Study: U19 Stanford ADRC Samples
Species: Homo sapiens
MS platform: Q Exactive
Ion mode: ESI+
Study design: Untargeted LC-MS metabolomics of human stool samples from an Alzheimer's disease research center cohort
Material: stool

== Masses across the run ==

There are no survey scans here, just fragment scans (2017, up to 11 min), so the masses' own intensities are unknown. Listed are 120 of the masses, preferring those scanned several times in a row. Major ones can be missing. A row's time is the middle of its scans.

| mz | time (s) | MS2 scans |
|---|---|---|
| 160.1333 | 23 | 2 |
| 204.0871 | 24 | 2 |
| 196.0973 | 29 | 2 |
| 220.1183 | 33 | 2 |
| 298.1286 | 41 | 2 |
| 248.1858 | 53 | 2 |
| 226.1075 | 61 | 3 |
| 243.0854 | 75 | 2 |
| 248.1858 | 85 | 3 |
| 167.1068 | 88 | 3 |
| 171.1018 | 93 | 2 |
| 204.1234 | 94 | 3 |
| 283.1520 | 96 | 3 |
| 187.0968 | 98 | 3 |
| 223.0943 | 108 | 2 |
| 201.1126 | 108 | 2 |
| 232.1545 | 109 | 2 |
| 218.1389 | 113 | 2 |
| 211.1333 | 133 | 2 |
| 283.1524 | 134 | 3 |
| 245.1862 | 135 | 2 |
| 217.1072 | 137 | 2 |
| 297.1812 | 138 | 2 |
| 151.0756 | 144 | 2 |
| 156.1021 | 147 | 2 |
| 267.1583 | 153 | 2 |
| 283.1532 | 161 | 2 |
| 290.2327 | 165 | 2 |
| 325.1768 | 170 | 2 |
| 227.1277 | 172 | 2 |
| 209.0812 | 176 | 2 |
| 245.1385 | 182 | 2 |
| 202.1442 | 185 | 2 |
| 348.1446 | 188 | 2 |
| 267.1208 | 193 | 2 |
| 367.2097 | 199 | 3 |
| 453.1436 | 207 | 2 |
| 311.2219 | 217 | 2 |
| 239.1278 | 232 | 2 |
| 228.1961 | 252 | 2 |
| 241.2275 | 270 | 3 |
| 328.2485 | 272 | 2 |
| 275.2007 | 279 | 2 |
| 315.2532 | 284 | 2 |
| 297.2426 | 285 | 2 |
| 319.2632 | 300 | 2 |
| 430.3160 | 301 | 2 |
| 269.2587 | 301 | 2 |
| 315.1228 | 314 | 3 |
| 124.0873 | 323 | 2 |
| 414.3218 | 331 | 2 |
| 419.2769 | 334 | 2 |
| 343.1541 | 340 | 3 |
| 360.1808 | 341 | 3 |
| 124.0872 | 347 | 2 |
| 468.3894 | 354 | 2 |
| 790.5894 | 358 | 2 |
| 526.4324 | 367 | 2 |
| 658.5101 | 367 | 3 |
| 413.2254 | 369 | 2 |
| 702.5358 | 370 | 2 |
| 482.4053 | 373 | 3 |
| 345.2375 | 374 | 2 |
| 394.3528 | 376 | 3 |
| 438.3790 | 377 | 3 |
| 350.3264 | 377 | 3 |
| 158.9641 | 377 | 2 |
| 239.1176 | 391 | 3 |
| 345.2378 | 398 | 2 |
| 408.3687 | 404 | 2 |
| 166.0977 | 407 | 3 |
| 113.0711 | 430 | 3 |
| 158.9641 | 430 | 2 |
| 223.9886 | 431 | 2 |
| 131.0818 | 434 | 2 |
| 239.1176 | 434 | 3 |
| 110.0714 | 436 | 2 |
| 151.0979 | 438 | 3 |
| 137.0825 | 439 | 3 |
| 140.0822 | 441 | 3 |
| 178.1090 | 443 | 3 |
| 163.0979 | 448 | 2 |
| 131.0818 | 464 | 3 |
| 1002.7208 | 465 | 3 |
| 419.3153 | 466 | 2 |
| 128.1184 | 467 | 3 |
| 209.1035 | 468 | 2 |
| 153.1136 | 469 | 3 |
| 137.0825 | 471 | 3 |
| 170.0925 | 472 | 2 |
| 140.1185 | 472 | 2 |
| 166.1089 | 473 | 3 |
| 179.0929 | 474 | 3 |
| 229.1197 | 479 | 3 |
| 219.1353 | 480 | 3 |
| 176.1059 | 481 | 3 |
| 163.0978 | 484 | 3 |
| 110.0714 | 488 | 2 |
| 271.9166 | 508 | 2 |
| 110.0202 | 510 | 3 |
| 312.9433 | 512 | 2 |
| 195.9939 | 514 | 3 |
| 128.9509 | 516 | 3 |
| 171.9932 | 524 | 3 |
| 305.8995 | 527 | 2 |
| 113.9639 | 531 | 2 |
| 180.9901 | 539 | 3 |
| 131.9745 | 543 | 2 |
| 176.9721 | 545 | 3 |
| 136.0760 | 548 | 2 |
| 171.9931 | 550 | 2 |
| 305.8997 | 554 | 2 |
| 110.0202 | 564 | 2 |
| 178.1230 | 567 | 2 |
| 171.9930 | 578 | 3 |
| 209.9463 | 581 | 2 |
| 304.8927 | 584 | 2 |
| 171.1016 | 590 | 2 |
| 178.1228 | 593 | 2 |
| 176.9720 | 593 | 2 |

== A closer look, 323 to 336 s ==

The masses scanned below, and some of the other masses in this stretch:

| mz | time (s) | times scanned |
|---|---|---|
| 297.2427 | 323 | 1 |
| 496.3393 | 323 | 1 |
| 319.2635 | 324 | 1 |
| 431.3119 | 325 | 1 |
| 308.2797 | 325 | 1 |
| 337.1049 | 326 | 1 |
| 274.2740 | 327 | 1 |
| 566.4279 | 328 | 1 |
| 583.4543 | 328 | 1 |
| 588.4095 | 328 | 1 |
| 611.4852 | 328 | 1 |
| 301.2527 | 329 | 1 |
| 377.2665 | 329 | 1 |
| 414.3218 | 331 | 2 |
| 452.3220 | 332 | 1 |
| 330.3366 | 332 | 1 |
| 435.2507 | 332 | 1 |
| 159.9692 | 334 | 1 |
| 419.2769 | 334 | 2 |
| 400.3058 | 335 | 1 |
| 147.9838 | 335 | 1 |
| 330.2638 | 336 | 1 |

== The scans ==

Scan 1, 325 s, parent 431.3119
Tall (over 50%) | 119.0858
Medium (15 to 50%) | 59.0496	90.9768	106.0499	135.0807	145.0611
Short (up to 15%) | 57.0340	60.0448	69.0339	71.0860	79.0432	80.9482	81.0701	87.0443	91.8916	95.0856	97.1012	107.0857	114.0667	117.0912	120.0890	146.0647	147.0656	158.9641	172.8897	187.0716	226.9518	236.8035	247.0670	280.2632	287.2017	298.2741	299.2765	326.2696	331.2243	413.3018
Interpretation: Likely formula C22H42N2O6 ([M+H]+, ion C22H43N2O6+). Likely class: Carboxylic acids and derivatives.
Structure candidates for C22H42N2O6 [M+H]+, most likely first:
- 0.28 N-3-hydroxy-13-methyl-hexadecanoyl glycyl-serine, CC(C)CCCCCCCCCCCC(O)CC(=O)NCC(=O)NC(CO)C(=O)O
- 0.03 CCCCCCCCCCCCCCC(O)CC(=O)NCC(=O)NC(CO)C(=O)O (in silico)
- 0.69 other
Peaks:
- 57.0340 C3H5O+
- 59.0496 C3H7O+
- 60.0448 C2H6NO+
- 69.0339 C4H5O+
- 87.0443 C4H7O2+
- 95.0856 C7H11+
- 106.0499 C3H8NO3+
- 107.0857 C8H11+
- 117.0912 C6H13O2+
- 119.0858 C9H11+
- 135.0807 C9H11O+
- 145.0611 C5H9N2O3+
- 187.0716 C7H11N2O4+
- 280.2632 C18H34NO+
- 287.2017 C19H27O2+
- 298.2741 C18H36NO2+
- 326.2696 C19H36NO3+
- 331.2243 C16H31N2O5+
- 413.3018 C22H41N2O5+

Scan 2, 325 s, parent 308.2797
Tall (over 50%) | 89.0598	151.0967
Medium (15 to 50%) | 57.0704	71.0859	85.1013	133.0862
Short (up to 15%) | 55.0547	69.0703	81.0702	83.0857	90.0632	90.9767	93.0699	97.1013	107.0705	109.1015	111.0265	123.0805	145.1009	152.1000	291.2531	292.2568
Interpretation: Likely formula C16H34O4 ([M+NH4]+, ion C16H38NO4+). Likely class: Organooxygen compounds.
Structure candidates for C16H34O4 [M+NH4]+, most likely first:
- 0.49 2-[2-(2-decoxyethoxy)ethoxy]ethanol, CCCCCCCCCCOCCOCCOCCO
- 0.14 2-[2-[2-(8-methylnonoxy)ethoxy]ethoxy]ethanol, CC(C)CCCCCCCOCCOCCOCCO
- 0.06 2-[2-[2-(3-methylnonoxy)ethoxy]ethoxy]ethanol, CCCCCCC(C)CCOCCOCCOCCO
- 0.04 2-[2-[2-(7-methylnonoxy)ethoxy]ethoxy]ethanol, CCC(C)CCCCCCOCCOCCOCCO
- 0.27 other
Peaks:
- 57.0704 C4H9+
- 71.0859 C5H11+
- 81.0702 C6H9+
- 83.0857 C6H11+
- 85.1013 C6H13+
- 107.0705 C4H11O3+
- 151.0967 C6H15O4+
- 291.2531 C16H35O4+

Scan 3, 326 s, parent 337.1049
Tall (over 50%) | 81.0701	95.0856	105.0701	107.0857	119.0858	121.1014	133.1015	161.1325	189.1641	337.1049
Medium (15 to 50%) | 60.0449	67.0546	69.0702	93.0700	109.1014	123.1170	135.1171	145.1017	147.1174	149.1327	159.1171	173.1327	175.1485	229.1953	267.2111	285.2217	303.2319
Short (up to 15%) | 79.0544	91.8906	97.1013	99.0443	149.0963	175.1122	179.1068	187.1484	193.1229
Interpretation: Likely formula C18H18O5 ([M+Na]+, ion C18H18NaO5+).
Peaks:
- 67.0546 C5H7+
- 69.0702 C5H9+
- 79.0544 C6H7+
- 81.0701 C6H9+
- 93.0700 C7H9+
- 95.0856 C7H11+
- 97.1013 C7H13+
- 99.0443 C5H7O2+
- 105.0701 C8H9+
- 107.0857 C8H11+
- 109.1014 C8H13+
- 119.0858 C9H11+
- 121.1014 C9H13+
- 133.1015 C10H13+
- 135.1171 C10H15+
- 145.1017 C11H13+
- 147.1174 C11H15+
- 149.0963 C10H13O+
- 159.1171 C12H15+
- 175.1122 C12H15O+
- 179.1068 C11H15O2+
- 337.1049 C18H18NaO5+ (precursor)

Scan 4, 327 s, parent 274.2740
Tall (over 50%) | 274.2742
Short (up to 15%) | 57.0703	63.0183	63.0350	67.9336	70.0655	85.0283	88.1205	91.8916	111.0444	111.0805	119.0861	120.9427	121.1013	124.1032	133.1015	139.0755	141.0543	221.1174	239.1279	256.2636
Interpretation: Best ion formula, uncertain: C16H36NO2+.

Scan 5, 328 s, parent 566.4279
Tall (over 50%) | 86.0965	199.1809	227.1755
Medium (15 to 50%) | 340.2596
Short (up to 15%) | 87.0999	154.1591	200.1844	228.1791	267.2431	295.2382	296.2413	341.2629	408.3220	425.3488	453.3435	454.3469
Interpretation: Likely formula C30H55N5O5 ([M+H]+, ion C30H56N5O5+). Likely class: Carboxylic acids and derivatives.
Structure candidates for C30H55N5O5 [M+H]+, most likely first:
- 0.19 CC(C)CC1NC(=O)C(CC(C)C)NC(=O)C(CC(C)C)NC(=O)C(CC(C)C)NC(=O)C(CC(C)C)NC1=O
- 0.13 Viscumamide, CCC(C)C1NC(=O)C(CC(C)C)NC(=O)C(C(C)CC)NC(=O)C(CC(C)C)NC(=O)C(CC(C)C)NC1=O
- 0.07 Clavatustide C, CCC(C)C1NC(=O)C(CC(C)C)NC(=O)C(CC(C)C)NC(=O)C(CC(C)C)NC(=O)C(C(C)CC)NC1=O
- 0.07 Cyclo-(L-Ile-Leu-Leu-Leu-Leu), CCC(C)C1NC(=O)C(CC(C)C)NC(=O)C(CC(C)C)NC(=O)C(CC(C)C)NC(=O)C(CC(C)C)NC1=O
- 0.54 other
Peaks:
- 86.0965 C5H12N+
- 154.1591 C10H20N+
- 199.1809 C11H23N2O+
- 227.1755 C12H23N2O2+
- 267.2431 C16H31N2O+
- 295.2382 C17H31N2O2+
- 340.2596 C18H34N3O3+
- 425.3488 C23H45N4O3+
- 453.3435 C24H45N4O4+

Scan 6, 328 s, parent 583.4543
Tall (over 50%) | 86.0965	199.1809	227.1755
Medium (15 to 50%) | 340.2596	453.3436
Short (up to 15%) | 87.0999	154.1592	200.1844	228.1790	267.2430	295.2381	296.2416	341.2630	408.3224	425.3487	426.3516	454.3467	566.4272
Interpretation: Elutes with scan 5, and the two masses fit one molecule, C30H55N5O5, as [M+H]+ there and [M+NH4]+ here. That would make the ion C30H59N6O5+.
Structure candidates, most likely first:
- 0.12 Viscumamide, CCC(C)C1NC(=O)C(CC(C)C)NC(=O)C(C(C)CC)NC(=O)C(CC(C)C)NC(=O)C(CC(C)C)NC1=O as [M+NH4]+
- 0.06 CC(C)CC(N)C(=O)NC(CC(C)C)C(=O)NC(CC(C)C)C(=O)NC(CC(C)C)C(=O)NC(CC(C)C)C(N)=O as [M+H]+ (in silico)
- 0.06 Clavatustide C, CCC(C)C1NC(=O)C(CC(C)C)NC(=O)C(CC(C)C)NC(=O)C(CC(C)C)NC(=O)C(C(C)CC)NC1=O as [M+NH4]+
- 0.76 other
Peaks:
- 86.0965 C5H12N+
- 154.1592 C10H20N+
- 199.1809 C11H23N2O+
- 227.1755 C12H23N2O2+
- 267.2430 C16H31N2O+
- 295.2381 C17H31N2O2+
- 340.2596 C18H34N3O3+
- 425.3487 C23H45N4O3+
- 453.3436 C24H45N4O4+

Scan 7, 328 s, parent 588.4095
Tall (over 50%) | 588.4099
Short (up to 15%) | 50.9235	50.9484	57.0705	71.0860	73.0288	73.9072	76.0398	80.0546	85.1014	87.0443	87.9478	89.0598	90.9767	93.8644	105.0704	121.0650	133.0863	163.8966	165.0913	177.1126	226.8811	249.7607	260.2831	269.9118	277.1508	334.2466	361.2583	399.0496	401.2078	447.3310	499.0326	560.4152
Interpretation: Comes out with scan 5, and the two masses fit one molecule, C30H55N5O5, as [M+H]+ there and [M+Na]+ here. So this ion is probably C30H55N5NaO5+.
Peaks:
- 57.0705 C4H9+
- 71.0860 C5H11+
- 73.0288 C3H5O2+
- 76.0398 C2H6NO2+
- 85.1014 C6H13+
- 87.0443 C4H7O2+
- 105.0704 C8H9+
- 121.0650 C8H9O+
- 165.0913 C10H13O2+
- 277.1508 C10H21N4O5+
- 334.2466 C17H33N3NaO2+
- 361.2583 C18H34N4NaO2+
- 447.3310 C23H44N4NaO3+
- 560.4152 C29H55N5NaO4+
- 588.4099 C30H55N5NaO5+ (precursor)

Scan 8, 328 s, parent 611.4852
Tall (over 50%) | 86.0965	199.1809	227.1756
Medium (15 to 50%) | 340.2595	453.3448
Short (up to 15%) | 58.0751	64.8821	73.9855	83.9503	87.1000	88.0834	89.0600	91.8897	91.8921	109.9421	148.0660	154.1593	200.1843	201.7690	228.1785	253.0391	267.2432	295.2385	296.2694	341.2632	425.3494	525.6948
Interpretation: Small ions: 154.1593 C10H20N+, 86.0965 C5H12N+. Commonly read as 86.0965 (leucine or isoleucine immonium), though other structures fit.

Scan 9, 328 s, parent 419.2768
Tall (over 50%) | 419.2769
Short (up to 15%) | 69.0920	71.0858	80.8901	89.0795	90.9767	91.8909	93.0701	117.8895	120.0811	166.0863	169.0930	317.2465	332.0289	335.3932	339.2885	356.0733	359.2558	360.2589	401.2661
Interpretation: Precursor loses C2H4O2 to 359.2558. Small ions: 120.0811 C8H10N+, 93.0701 C7H9+, 71.0858 C5H11+.

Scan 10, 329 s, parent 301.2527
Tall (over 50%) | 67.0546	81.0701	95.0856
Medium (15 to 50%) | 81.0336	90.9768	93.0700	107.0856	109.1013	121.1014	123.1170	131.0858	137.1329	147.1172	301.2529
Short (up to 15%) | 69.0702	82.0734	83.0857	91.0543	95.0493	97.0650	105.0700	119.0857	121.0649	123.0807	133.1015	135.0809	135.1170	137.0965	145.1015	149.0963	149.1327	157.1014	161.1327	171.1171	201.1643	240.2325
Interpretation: The ion is C21H33O+.
Peaks:
- 67.0546 C5H7+
- 69.0702 C5H9+
- 81.0336 C5H5O+
- 81.0701 C6H9+
- 83.0857 C6H11+
- 91.0543 C7H7+
- 93.0700 C7H9+
- 95.0493 C6H7O+
- 95.0856 C7H11+
- 97.0650 C6H9O+
- 105.0700 C8H9+
- 107.0856 C8H11+
- 109.1013 C8H13+
- 119.0857 C9H11+
- 121.0649 C8H9O+
- 121.1014 C9H13+
- 123.0807 C8H11O+
- 123.1170 C9H15+
- 131.0858 C10H11+
- 133.1015 C10H13+
- 135.0809 C9H11O+
- 135.1170 C10H15+
- 137.0965 C9H13O+
- 137.1329 C10H17+
- 145.1015 C11H13+
- 147.1172 C11H15+
- 149.0963 C10H13O+
- 149.1327 C11H17+
- 157.1014 C12H13+
- 161.1327 C12H17+
- 171.1171 C13H15+
- 201.1643 C15H21+
- 301.2529 C21H33O+ (precursor)

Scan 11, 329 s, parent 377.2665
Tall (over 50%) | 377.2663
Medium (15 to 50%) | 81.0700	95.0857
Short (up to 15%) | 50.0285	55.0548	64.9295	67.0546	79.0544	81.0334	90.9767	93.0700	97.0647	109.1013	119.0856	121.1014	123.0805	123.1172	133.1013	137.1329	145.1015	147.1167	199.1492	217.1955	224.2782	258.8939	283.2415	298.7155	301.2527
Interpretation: Tentatively the lipid MG 18:2 (C21H38O4, [M+Na]+).
Peaks:
- 55.0548 C4H7+
- 67.0546 C5H7+
- 79.0544 C6H7+
- 81.0334 C5H5O+
- 81.0700 C6H9+
- 93.0700 C7H9+
- 95.0857 C7H11+
- 97.0647 C6H9O+
- 109.1013 C8H13+
- 119.0856 C9H11+
- 121.1014 C9H13+
- 123.0805 C8H11O+
- 123.1172 C9H15+
- 133.1013 C10H13+
- 137.1329 C10H17+
- 145.1015 C11H13+
- 147.1167 C11H15+
- 199.1492 C15H19+
- 217.1955 C16H25+
- 283.2415 C21H31+
- 301.2527 C21H33O+
- 377.2663 C21H38NaO4+ (precursor)

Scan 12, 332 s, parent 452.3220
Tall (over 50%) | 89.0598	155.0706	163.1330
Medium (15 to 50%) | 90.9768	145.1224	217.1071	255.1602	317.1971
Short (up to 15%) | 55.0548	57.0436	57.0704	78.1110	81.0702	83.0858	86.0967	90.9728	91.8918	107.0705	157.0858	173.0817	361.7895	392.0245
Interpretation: Tentatively Bis[2-(2-butoxyethoxy)ethyl] hexandioate, CCCCOCCOCCOC(=O)CCCCC(=O)OCCOCCOCCCC (C22H42O8, [M+NH4]+).
Structure candidates for C22H42O8 [M+NH4]+, most likely first:
- 0.68 Bis[2-(2-butoxyethoxy)ethyl] hexandioate, CCCCOCCOCCOC(=O)CCCCC(=O)OCCOCCOCCCC
- 0.03 bis[2-(2-butoxyethoxy)ethyl] 2-propylpropanedioate, CCCCOCCOCCOC(=O)C(CCC)C(=O)OCCOCCOCCCC
- 0.29 other
Peaks:
- 55.0548 C4H7+
- 57.0704 C4H9+
- 81.0702 C6H9+
- 83.0858 C6H11+
- 89.0598 C4H9O2+
- 107.0705 C4H11O3+
- 145.1224 C8H17O2+
- 155.0706 C8H11O3+
- 157.0858 C8H13O3+
- 163.1330 C8H19O3+
- 173.0817 C8H13O4+
- 217.1071 C10H17O5+

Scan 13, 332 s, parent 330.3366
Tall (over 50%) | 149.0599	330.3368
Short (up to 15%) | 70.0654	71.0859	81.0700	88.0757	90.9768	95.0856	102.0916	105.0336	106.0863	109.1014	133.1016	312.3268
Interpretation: Likely formula C20H40O2 ([M+NH4]+, ion C20H44NO2+).

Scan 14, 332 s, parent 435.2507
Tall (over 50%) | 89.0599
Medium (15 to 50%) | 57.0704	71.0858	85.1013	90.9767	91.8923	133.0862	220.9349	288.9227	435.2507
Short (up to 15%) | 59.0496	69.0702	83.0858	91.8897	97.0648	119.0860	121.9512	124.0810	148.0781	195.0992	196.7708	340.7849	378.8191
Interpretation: Best ion formula, uncertain: C23H40KO5+. This ion alone may not settle the call.
Peaks:
- 57.0704 C4H9+
- 59.0496 C3H7O+
- 69.0702 C5H9+
- 71.0858 C5H11+
- 83.0858 C6H11+
- 85.1013 C6H13+
- 97.0648 C6H9O+
- 119.0860 C9H11+
- 435.2507 C23H40KO5+ (precursor)

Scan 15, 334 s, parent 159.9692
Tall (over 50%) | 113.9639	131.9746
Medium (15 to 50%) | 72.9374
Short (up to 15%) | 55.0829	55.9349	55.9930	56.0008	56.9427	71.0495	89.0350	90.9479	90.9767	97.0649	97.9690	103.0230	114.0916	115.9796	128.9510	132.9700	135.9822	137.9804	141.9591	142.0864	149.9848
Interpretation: Reads as inorganic or metal-containing ion.

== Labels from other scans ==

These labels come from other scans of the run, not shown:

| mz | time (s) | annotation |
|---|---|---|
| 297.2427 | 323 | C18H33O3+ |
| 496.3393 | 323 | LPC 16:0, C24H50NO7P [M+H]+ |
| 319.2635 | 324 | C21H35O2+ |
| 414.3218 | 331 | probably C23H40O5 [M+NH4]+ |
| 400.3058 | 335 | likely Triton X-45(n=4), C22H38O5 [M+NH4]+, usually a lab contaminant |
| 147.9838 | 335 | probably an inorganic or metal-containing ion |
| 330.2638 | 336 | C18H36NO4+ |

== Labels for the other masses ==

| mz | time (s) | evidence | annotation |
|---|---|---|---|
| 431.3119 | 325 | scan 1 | probably C22H42N2O6 [M+H]+ |
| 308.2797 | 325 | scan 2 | probably C16H34O4 [M+NH4]+ |
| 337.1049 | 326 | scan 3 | probably C18H18O5 [M+Na]+ |
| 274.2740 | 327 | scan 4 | tentatively C16H36NO2+ |
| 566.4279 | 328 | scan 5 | probably C30H55N5O5 [M+H]+ |
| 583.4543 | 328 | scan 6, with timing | probably [M+NH4]+ of the molecule that gives 566.4279 (C30H55N5O5) |
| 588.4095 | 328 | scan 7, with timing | probably [M+Na]+ of the molecule that gives 566.4279 (C30H55N5O5) |
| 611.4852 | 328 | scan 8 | unlabelled |
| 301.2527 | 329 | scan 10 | C21H33O+ |
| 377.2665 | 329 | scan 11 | tentatively MG 18:2, C21H38O4 [M+Na]+ |
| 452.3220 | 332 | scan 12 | tentatively Bis[2-(2-butoxyethoxy)ethyl] hexandioate, C22H42O8 [M+NH4]+, usually a lab contaminant |
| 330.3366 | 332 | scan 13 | probably C20H40O2 [M+NH4]+ |
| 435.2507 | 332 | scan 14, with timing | probably [M+K]+ of the molecule that gives 414.3218 (C23H40O5) |
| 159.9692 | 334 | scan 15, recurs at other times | probably an inorganic or metal-containing ion (perhaps background, or a peak's tail) |
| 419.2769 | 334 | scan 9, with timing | probably [M+Na]+ of the molecule that gives 414.3218 (C23H40O5) |

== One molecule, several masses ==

- At 328 s, 3 masses probably come from one molecule, C30H55N5O5: 566.4279 [M+H]+, 588.4095 [M+Na]+ and 583.4543 [M+NH4]+.
- At 331 s, 3 masses probably come from one molecule, C23H40O5: 414.3218 [M+NH4]+, 419.2769 [M+Na]+ and 435.2507 [M+K]+.